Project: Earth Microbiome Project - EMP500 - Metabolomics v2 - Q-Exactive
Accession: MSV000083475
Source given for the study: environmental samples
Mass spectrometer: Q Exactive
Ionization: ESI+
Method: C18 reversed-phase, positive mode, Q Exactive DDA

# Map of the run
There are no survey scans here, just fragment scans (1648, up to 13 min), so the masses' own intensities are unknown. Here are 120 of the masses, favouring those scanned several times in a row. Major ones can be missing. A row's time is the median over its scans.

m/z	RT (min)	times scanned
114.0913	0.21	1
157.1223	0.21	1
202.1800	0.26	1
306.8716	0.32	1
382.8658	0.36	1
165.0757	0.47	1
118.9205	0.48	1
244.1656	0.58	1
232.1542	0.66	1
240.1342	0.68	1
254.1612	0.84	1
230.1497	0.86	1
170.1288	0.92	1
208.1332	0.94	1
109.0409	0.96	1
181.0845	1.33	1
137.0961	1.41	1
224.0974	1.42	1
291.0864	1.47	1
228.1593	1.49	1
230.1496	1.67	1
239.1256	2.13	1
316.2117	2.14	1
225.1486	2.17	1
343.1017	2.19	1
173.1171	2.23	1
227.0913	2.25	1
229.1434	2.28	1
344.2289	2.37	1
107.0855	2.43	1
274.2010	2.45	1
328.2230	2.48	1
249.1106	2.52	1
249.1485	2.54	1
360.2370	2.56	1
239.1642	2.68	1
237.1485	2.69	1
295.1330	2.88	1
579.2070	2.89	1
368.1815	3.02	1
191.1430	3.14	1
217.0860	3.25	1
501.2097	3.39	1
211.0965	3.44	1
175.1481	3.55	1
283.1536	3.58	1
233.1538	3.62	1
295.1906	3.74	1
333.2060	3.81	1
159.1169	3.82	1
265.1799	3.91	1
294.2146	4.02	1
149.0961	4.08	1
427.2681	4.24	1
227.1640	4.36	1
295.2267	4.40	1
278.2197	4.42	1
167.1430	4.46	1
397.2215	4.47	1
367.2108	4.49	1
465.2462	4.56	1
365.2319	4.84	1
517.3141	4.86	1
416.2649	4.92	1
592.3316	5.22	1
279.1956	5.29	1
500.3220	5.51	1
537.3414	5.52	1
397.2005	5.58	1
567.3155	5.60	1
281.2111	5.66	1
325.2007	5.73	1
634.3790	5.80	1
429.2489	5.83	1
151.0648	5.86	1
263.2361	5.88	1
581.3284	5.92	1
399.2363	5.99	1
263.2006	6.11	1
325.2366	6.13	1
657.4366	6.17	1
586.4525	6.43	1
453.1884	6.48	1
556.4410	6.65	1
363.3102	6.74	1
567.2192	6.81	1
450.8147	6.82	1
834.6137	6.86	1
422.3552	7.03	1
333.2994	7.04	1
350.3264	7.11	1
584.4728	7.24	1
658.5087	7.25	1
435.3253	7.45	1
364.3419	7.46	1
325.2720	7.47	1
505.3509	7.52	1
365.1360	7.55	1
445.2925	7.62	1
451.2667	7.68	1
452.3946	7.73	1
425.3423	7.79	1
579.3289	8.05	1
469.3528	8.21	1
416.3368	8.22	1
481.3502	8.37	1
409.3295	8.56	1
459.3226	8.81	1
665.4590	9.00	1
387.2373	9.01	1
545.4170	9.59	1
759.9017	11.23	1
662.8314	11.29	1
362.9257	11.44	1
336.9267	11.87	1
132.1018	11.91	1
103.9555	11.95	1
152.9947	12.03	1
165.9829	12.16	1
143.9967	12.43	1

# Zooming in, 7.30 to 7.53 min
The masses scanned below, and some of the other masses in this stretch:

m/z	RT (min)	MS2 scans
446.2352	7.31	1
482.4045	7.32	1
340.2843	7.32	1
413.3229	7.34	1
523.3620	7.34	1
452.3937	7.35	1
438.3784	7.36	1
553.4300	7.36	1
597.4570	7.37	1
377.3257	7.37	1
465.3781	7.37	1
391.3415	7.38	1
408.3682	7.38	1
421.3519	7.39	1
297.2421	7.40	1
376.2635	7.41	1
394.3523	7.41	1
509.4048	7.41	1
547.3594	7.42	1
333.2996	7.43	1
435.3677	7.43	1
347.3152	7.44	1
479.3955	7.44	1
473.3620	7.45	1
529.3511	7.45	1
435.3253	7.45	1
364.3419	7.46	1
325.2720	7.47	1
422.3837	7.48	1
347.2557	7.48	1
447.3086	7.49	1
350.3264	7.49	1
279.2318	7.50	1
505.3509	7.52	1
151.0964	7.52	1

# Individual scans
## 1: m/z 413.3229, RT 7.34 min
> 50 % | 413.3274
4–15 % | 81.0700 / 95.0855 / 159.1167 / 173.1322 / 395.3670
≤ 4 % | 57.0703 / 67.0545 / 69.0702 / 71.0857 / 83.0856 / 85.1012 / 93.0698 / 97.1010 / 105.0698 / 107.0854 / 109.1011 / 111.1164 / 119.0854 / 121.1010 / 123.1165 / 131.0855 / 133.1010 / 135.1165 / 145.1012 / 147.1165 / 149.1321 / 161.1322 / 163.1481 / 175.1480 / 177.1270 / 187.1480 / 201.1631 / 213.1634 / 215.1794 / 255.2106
Fragments with one fitting formula: 173.1322 C13H17+, 163.1481 C12H19+, 161.1322 C12H17+, 159.1167 C12H15+, 149.1321 C11H17+, 147.1165 C11H15+, 145.1012 C11H13+, 135.1165 C10H15+, 133.1010 C10H13+, 131.0855 C10H11+, 123.1165 C9H15+, 119.0854 C9H11+, 111.1164 C8H15+, 109.1011 C8H13+, 107.0854 C8H11+, 105.0698 C8H9+, 97.1010 C7H13+, 95.0855 C7H11+, 93.0698 C7H9+, 85.1012 C6H13+, 83.0856 C6H11+, 81.0700 C6H9+, 71.0857 C5H11+, 69.0702 C5H9+, 67.0545 C5H7+, 57.0703 C4H9+.

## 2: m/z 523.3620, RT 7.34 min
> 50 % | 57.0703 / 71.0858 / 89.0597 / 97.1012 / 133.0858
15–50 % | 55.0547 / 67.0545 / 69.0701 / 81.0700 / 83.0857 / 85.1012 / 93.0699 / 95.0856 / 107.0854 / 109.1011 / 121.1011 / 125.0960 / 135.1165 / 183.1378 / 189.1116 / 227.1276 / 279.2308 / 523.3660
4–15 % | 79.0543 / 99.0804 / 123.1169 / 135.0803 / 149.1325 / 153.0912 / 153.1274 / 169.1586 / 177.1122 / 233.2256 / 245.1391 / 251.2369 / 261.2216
Tentative composition C30H51O7+. This ion alone may not settle the call. Confidence 0.63.
Peak assignments:
- 55.0547 C4H7+
- 57.0703 C4H9+
- 67.0545 C5H7+
- 69.0701 C5H9+
- 71.0858 C5H11+
- 79.0543 C6H7+
- 81.0700 C6H9+
- 83.0857 C6H11+
- 85.1012 C6H13+
- 93.0699 C7H9+
- 95.0856 C7H11+
- 97.1012 C7H13+
- 99.0804 C6H11O+
- 107.0854 C8H11+
- 109.1011 C8H13+
- 123.1169 C9H15+
- 125.0960 C8H13O+
- 135.0803 C9H11O+
- 135.1165 C10H15+
- 149.1325 C11H17+
- 153.0912 C9H13O2+
- 153.1274 C10H17O+
- 169.1586 C11H21O+
- 183.1378 C11H19O2+
- 189.1116 C9H17O4+
- 227.1276 C12H19O4+
- 233.2256 C17H29+
- 245.1391 C12H21O5+
- 251.2369 C17H31O+
- 261.2216 C18H29O+
- 279.2308 C18H31O2+
- 523.3660 C30H51O7+ precursor

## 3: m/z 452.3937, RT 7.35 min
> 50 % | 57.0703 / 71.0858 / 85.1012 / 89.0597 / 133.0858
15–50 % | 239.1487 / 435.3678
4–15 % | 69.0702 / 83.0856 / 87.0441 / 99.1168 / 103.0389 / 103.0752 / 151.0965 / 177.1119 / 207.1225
[M+NH4]+ of C24H50O6; a weak lead is CCCCCCCCCCCCCCOCCOCCOCCOCCOCCO or something close to it. Confidence 0.54. Likely class: Organooxygen compounds.
Peak assignments:
- 57.0703 C4H9+
- 69.0702 C5H9+
- 71.0858 C5H11+
- 83.0856 C6H11+
- 85.1012 C6H13+
- 87.0441 C4H7O2+
- 99.1168 C7H15+
- 103.0389 C4H7O3+
- 103.0752 C5H11O2+
- 151.0965 C6H15O4+
- 207.1225 C9H19O5+
- 239.1487 C10H23O6+
- 435.3678 C24H51O6+ (NH3 lost)

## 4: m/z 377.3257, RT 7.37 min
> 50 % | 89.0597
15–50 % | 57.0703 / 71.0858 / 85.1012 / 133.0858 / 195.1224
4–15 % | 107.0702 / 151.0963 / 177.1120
[M+H]+ of C21H44O5; a weak lead is 2-[2-[2-(2-tridecoxyethoxy)ethoxy]ethoxy]ethanol, CCCCCCCCCCCCCOCCOCCOCCOCCO or something close to it. Confidence 0.58.
Peak assignments:
- 57.0703 C4H9+
- 71.0858 C5H11+
- 85.1012 C6H13+
- 107.0702 C4H11O3+
- 151.0963 C6H15O4+
- 195.1224 C8H19O5+

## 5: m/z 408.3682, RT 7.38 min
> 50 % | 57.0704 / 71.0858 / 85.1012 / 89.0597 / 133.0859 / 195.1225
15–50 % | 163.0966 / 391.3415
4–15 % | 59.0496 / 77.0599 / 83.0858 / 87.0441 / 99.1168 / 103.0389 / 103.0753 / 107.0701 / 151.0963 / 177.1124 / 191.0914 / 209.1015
[M+NH4]+ of C22H46O5; a weak lead is 2-[2-[2-(2-tetradecoxyethoxy)ethoxy]ethoxy]ethanol, CCCCCCCCCCCCCCOCCOCCOCCOCCO or something close to it. Confidence 0.68. Likely class: Organooxygen compounds.
Peak assignments:
- 57.0704 C4H9+
- 59.0496 C3H7O+
- 71.0858 C5H11+
- 77.0599 C3H9O2+
- 83.0858 C6H11+
- 85.1012 C6H13+
- 87.0441 C4H7O2+
- 99.1168 C7H15+
- 103.0389 C4H7O3+
- 103.0753 C5H11O2+
- 107.0701 C4H11O3+
- 151.0963 C6H15O4+
- 163.0966 C7H15O4+
- 195.1225 C8H19O5+
- 391.3415 C22H47O5+ (NH3 lost)

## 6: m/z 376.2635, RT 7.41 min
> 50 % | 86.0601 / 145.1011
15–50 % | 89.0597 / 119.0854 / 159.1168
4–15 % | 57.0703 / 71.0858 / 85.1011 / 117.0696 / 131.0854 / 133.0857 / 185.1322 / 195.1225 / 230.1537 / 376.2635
Tentative composition C26H34NO+. Confidence 0.58.
Peak assignments:
- 57.0703 C4H9+
- 71.0858 C5H11+
- 85.1011 C6H13+
- 86.0601 C4H8NO+
- 117.0696 C9H9+
- 119.0854 C9H11+
- 131.0854 C10H11+
- 145.1011 C11H13+
- 159.1168 C12H15+
- 185.1322 C14H17+
- 230.1537 C15H20NO+
- 376.2635 C26H34NO+ precursor

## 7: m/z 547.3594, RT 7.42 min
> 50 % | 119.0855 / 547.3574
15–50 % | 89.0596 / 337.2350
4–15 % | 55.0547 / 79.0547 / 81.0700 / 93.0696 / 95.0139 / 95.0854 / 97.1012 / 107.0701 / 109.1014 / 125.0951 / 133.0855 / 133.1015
Fragments with one fitting formula: 133.1015 C10H13+, 133.0855 C6H13O3+, 119.0855 C9H11+, 109.1014 C8H13+, 107.0701 C4H11O3+, 97.1012 C7H13+, 95.0854 C7H11+, 93.0696 C7H9+, 89.0596 C4H9O2+, 81.0700 C6H9+, 55.0547 C4H7+. Commonly read as 89.0596 (polyethylene glycol unit), though other structures fit.

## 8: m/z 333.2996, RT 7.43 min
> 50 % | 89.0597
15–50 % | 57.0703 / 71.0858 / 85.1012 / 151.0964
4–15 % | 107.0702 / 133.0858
[M+H]+ of C19H40O4; a weak lead is 2-[2-(2-tridecoxyethoxy)ethoxy]ethanol, CCCCCCCCCCCCCOCCOCCOCCO or something close to it. Confidence 0.65. Likely class: Organooxygen compounds.
Peak assignments:
- 57.0703 C4H9+
- 71.0858 C5H11+
- 85.1012 C6H13+
- 107.0702 C4H11O3+
- 151.0964 C6H15O4+

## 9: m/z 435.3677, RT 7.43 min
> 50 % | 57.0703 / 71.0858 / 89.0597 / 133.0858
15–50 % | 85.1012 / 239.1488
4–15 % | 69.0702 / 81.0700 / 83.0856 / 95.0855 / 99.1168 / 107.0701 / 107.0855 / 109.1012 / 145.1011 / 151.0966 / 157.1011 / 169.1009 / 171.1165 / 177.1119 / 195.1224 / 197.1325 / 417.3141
Comes out with scan 3, and together they fit one molecule, C24H50O6, as [M+NH4]+ there and [M+H]+ here. [M+H]+ of C24H50O6; a weak lead is CCCCCCCCCCCCCCOCCOCCOCCOCCOCCO or something close to it. Confidence 0.52. Likely class: Organooxygen compounds.
Peak assignments:
- 57.0703 C4H9+
- 69.0702 C5H9+
- 71.0858 C5H11+
- 81.0700 C6H9+
- 83.0856 C6H11+
- 85.1012 C6H13+
- 95.0855 C7H11+
- 99.1168 C7H15+
- 107.0701 C4H11O3+
- 107.0855 C8H11+
- 109.1012 C8H13+
- 145.1011 C11H13+
- 151.0966 C6H15O4+
- 157.1011 C12H13+
- 171.1165 C13H15+
- 195.1224 C8H19O5+
- 239.1488 C10H23O6+

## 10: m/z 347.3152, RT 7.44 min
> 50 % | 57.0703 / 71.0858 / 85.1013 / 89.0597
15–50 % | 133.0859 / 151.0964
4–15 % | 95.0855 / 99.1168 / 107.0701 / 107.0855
Likely 2-[2-(2-tetradecoxyethoxy)ethoxy]ethanol, CCCCCCCCCCCCCCOCCOCCOCCO or a close isomer (C20H42O4, [M+H]+). Confidence 0.70.
Peak assignments:
- 57.0703 C4H9+
- 71.0858 C5H11+
- 85.1013 C6H13+
- 95.0855 C7H11+
- 99.1168 C7H15+
- 107.0701 C4H11O3+
- 107.0855 C8H11+
- 151.0964 C6H15O4+

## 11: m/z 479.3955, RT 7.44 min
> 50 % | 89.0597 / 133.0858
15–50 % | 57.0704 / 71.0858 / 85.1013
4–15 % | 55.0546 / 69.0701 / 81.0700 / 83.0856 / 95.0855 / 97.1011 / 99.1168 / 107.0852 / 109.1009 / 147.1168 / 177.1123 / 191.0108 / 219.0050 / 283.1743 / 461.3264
[M+H]+ of C26H54O7; a weak lead is 3,6,9,12,15,18-Hexaoxadotriacontan-1-ol, CCCCCCCCCCCCCCOCCOCCOCCOCCOCCOCCO or something close to it. Confidence 0.64. Likely class: Organooxygen compounds.
Peak assignments:
- 55.0546 C4H7+
- 57.0704 C4H9+
- 69.0701 C5H9+
- 71.0858 C5H11+
- 81.0700 C6H9+
- 83.0856 C6H11+
- 85.1013 C6H13+
- 95.0855 C7H11+
- 97.1011 C7H13+
- 99.1168 C7H15+
- 107.0852 C8H11+
- 109.1009 C8H13+
- 147.1168 C11H15+
- 283.1743 C12H27O7+

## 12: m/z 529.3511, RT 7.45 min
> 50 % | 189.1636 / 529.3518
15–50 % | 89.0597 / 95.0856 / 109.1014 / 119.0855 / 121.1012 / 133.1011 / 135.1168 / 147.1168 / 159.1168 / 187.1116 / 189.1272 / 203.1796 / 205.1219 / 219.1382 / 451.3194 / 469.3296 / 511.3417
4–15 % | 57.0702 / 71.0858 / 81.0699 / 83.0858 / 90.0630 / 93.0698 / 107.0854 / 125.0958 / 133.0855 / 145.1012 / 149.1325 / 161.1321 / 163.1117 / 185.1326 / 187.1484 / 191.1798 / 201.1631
Tentative composition C30H50NaO6+. This ion alone may not settle the call. Confidence 0.70.
Peak assignments:
- 57.0702 C4H9+
- 71.0858 C5H11+
- 81.0699 C6H9+
- 83.0858 C6H11+
- 93.0698 C7H9+
- 95.0856 C7H11+
- 107.0854 C8H11+
- 109.1014 C8H13+
- 119.0855 C9H11+
- 125.0958 C8H13O+
- 133.1011 C10H13+
- 135.1168 C10H15+
- 145.1012 C11H13+
- 147.1168 C11H15+
- 149.1325 C11H17+
- 159.1168 C12H15+
- 161.1321 C12H17+
- 163.1117 C11H15O+
- 185.1326 C14H17+
- 187.1116 C13H15O+
- 187.1484 C14H19+
- 189.1272 C13H17O+
- 189.1636 C14H21+
- 191.1798 C14H23+
- 201.1631 C15H21+
- 203.1796 C15H23+
- 205.1219 C13H17O2+
- 219.1382 C14H19O2+
- 469.3296 C28H46NaO4+ (C2H4O2 lost)
- 529.3518 C30H50NaO6+ precursor

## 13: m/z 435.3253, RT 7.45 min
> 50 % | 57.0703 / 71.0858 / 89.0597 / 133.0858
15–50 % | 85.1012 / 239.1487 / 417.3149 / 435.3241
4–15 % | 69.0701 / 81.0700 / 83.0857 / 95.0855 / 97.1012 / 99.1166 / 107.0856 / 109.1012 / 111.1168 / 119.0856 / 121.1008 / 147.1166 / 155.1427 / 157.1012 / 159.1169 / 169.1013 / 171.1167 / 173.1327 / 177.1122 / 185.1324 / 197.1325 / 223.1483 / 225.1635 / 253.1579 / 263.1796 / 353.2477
Tentative composition C30H43O2+. This scan alone may not settle the call. Confidence 0.83.
Peak assignments:
- 57.0703 C4H9+
- 69.0701 C5H9+
- 71.0858 C5H11+
- 81.0700 C6H9+
- 83.0857 C6H11+
- 85.1012 C6H13+
- 95.0855 C7H11+
- 97.1012 C7H13+
- 99.1166 C7H15+
- 107.0856 C8H11+
- 109.1012 C8H13+
- 111.1168 C8H15+
- 119.0856 C9H11+
- 147.1166 C11H15+
- 155.1427 C10H19O+
- 157.1012 C12H13+
- 159.1169 C12H15+
- 169.1013 C13H13+
- 171.1167 C13H15+
- 173.1327 C13H17+
- 185.1324 C14H17+
- 197.1325 C15H17+
- 223.1483 C17H19+
- 225.1635 C17H21+
- 253.1579 C18H21O+
- 263.1796 C20H23+
- 353.2477 C24H33O2+ (C6H10 lost)
- 417.3149 C30H41O+ (H2O lost)
- 435.3241 C30H43O2+ precursor

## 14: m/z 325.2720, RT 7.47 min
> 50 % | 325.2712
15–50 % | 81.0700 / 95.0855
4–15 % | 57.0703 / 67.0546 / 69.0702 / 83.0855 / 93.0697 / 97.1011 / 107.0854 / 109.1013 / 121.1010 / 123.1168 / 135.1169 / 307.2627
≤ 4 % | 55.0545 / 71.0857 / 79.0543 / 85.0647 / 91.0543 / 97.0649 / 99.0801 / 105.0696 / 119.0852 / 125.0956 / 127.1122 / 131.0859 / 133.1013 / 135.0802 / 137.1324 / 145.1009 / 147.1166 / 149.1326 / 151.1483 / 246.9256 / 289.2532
Fragments with one fitting formula: 151.1483 C11H19+, 149.1326 C11H17+, 137.1324 C10H17+, 135.1169 C10H15+, 125.0956 C8H13O+, 123.1168 C9H15+, 119.0852 C9H11+, 109.1013 C8H13+, 107.0854 C8H11+, 105.0696 C8H9+, 99.0801 C6H11O+, 97.1011 C7H13+, 97.0649 C6H9O+, 95.0855 C7H11+, 93.0697 C7H9+, 91.0543 C7H7+, 85.0647 C5H9O+, 83.0855 C6H11+, 81.0700 C6H9+, 79.0543 C6H7+, 71.0857 C5H11+, 69.0702 C5H9+, 67.0546 C5H7+, 57.0703 C4H9+, 55.0545 C4H7+.

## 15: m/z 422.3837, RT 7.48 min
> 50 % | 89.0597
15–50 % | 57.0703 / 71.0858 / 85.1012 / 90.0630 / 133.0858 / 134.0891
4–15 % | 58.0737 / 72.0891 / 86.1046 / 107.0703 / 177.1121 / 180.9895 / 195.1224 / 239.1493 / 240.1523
[M+NH4]+ of C23H48O5; a weak lead is 2-[2-[2-(2-pentadecoxyethoxy)ethoxy]ethoxy]ethanol, CCCCCCCCCCCCCCCOCCOCCOCCOCCO or something close to it. Confidence 0.60. Likely class: Organooxygen compounds.
Peak assignments:
- 57.0703 C4H9+
- 71.0858 C5H11+
- 85.1012 C6H13+
- 107.0703 C4H11O3+
- 195.1224 C8H19O5+

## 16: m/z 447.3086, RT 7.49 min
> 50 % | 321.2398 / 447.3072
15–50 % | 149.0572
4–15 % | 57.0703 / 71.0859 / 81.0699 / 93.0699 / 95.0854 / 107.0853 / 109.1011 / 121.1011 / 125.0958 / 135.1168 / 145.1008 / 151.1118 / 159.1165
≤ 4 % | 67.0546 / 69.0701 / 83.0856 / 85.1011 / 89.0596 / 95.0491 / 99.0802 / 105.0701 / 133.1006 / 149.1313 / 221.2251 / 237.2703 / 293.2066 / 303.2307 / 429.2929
Ion C25H44NaO5+, likely [M+Na]+ of C25H44O5; structure open. Confidence 0.75.
Peak assignments:
- 57.0703 C4H9+
- 67.0546 C5H7+
- 69.0701 C5H9+
- 71.0859 C5H11+
- 81.0699 C6H9+
- 83.0856 C6H11+
- 85.1011 C6H13+
- 93.0699 C7H9+
- 95.0491 C6H7O+
- 95.0854 C7H11+
- 99.0802 C6H11O+
- 105.0701 C8H9+
- 107.0853 C8H11+
- 109.1011 C8H13+
- 125.0958 C8H13O+
- 133.1006 C10H13+
- 135.1168 C10H15+
- 145.1008 C11H13+
- 149.0572 C7H10NaO2+
- 151.1118 C10H15O+
- 159.1165 C12H15+
- 321.2398 C18H34NaO3+
- 447.3072 C25H44NaO5+ precursor

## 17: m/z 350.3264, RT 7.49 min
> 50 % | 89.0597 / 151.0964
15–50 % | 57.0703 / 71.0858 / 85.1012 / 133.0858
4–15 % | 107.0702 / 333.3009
Elutes with scan 8, and together they fit one molecule, C19H40O4, as [M+H]+ there and [M+NH4]+ here. [M+NH4]+ of C19H40O4; a weak lead is 2-[2-(2-tridecoxyethoxy)ethoxy]ethanol, CCCCCCCCCCCCCOCCOCCOCCO or something close to it. Confidence 0.59. Likely class: Organooxygen compounds.
Peak assignments:
- 57.0703 C4H9+
- 71.0858 C5H11+
- 85.1012 C6H13+
- 107.0702 C4H11O3+
- 151.0964 C6H15O4+

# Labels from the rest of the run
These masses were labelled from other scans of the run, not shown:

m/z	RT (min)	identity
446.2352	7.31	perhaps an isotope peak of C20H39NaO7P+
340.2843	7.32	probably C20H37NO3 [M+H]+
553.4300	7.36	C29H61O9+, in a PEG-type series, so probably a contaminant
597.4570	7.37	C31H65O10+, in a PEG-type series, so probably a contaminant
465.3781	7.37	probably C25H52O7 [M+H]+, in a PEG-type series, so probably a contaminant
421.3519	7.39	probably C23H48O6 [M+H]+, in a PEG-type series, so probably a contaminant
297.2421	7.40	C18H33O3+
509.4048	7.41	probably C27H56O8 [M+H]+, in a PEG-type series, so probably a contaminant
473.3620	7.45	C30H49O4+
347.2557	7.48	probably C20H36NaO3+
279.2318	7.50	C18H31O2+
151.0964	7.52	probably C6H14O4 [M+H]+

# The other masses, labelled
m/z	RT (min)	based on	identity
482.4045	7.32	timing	probably [M+NH4]+ of the molecule that gives 465.3781 (C25H52O7), in a PEG-type series, so probably a contaminant
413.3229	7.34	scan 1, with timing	probably [M+Na]+ of the molecule that gives 408.3682 (C22H46O5), usually a lab contaminant
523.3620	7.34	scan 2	tentatively C30H51O7+
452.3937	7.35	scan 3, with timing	probably [M+NH4]+ of the molecule that gives 435.3677 (tentatively CCCCCCCCCCCCCCOCCOCCOCCOCCOCCO or an isomer), usually a lab contaminant
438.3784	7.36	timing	probably [M+NH4]+ of the molecule that gives 421.3519 (C23H48O6), in a PEG-type series, so probably a contaminant
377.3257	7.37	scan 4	tentatively 2-[2-[2-(2-tridecoxyethoxy)ethoxy]ethoxy]ethanol or an isomer, C21H44O5 [M+H]+, usually a lab contaminant
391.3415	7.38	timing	probably [M+H]+ of the molecule that gives 408.3682 (C22H46O5), usually a lab contaminant
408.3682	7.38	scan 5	tentatively 2-[2-[2-(2-tetradecoxyethoxy)ethoxy]ethoxy]ethanol or an isomer, C22H46O5 [M+NH4]+, usually a lab contaminant
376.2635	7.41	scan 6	tentatively C26H34NO+
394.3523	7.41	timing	probably [M+NH4]+ of the molecule that gives 377.3257 (C21H44O5), usually a lab contaminant
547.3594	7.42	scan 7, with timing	probably [M+K]+ of the molecule that gives 509.4048 (C27H56O8), in a PEG-type series, so probably a contaminant
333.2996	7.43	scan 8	tentatively 2-[2-(2-tridecoxyethoxy)ethoxy]ethanol or an isomer, C19H40O4 [M+H]+, usually a lab contaminant
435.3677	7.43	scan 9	tentatively CCCCCCCCCCCCCCOCCOCCOCCOCCOCCO or an isomer, C24H50O6 [M+H]+, usually a lab contaminant
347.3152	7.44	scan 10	likely 2-[2-(2-tetradecoxyethoxy)ethoxy]ethanol or an isomer, C20H42O4 [M+H]+, usually a lab contaminant
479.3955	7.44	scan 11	tentatively 3,6,9,12,15,18-Hexaoxadotriacontan-1-ol or an isomer, C26H54O7 [M+H]+, usually a lab contaminant
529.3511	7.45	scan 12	tentatively C30H50NaO6+
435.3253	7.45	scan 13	tentatively C30H43O2+
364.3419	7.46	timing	probably [M+NH4]+ of the molecule that gives 347.3152 (likely 2-[2-(2-tetradecoxyethoxy)ethoxy]ethanol or an isomer), usually a lab contaminant
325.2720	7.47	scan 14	unknown
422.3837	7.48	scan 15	tentatively 2-[2-[2-(2-pentadecoxyethoxy)ethoxy]ethoxy]ethanol or an isomer, C23H48O5 [M+NH4]+, usually a lab contaminant
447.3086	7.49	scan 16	probably C25H44O5 [M+Na]+
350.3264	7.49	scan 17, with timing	probably [M+NH4]+ of the molecule that gives 333.2996 (tentatively 2-[2-(2-tridecoxyethoxy)ethoxy]ethanol or an isomer), usually a lab contaminant
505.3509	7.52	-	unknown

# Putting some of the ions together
- At 7.37 min, 2 masses probably come from one molecule, tentatively 2-[2-[2-(2-tridecoxyethoxy)ethoxy]ethoxy]ethanol or an isomer (C21H44O5), usually a lab contaminant: 377.3257 [M+H]+ and 394.3523 [M+NH4]+.
- At 7.37 min, 2 masses probably come from one molecule, C25H52O7, in a PEG-type series, so probably a contaminant: 465.3781 [M+H]+ and 482.4045 [M+NH4]+.
- At 7.38 min, 3 masses probably come from one molecule, tentatively 2-[2-[2-(2-tetradecoxyethoxy)ethoxy]ethoxy]ethanol or an isomer (C22H46O5), usually a lab contaminant: 408.3682 [M+NH4]+, 391.3415 [M+H]+ and 413.3229 [M+Na]+.
- At 7.39 min, 2 masses probably come from one molecule, C23H48O6, in a PEG-type series, so probably a contaminant: 421.3519 [M+H]+ and 438.3784 [M+NH4]+.
- At 7.41 min, 2 masses probably come from one molecule, C27H56O8, in a PEG-type series, so probably a contaminant: 509.4048 [M+H]+ and 547.3594 [M+K]+.
- At 7.43 min, 2 masses probably come from one molecule, tentatively 2-[2-(2-tridecoxyethoxy)ethoxy]ethanol or an isomer (C19H40O4), usually a lab contaminant: 333.2996 [M+H]+ and 350.3264 [M+NH4]+.
- At 7.43 min, 2 masses probably come from one molecule, tentatively CCCCCCCCCCCCCCOCCOCCOCCOCCOCCO or an isomer (C24H50O6), usually a lab contaminant: 435.3677 [M+H]+ and 452.3937 [M+NH4]+.
- At 7.44 min, 2 masses probably come from one molecule, likely 2-[2-(2-tetradecoxyethoxy)ethoxy]ethanol or an isomer (C20H42O4), usually a lab contaminant: 347.3152 [M+H]+ and 364.3419 [M+NH4]+.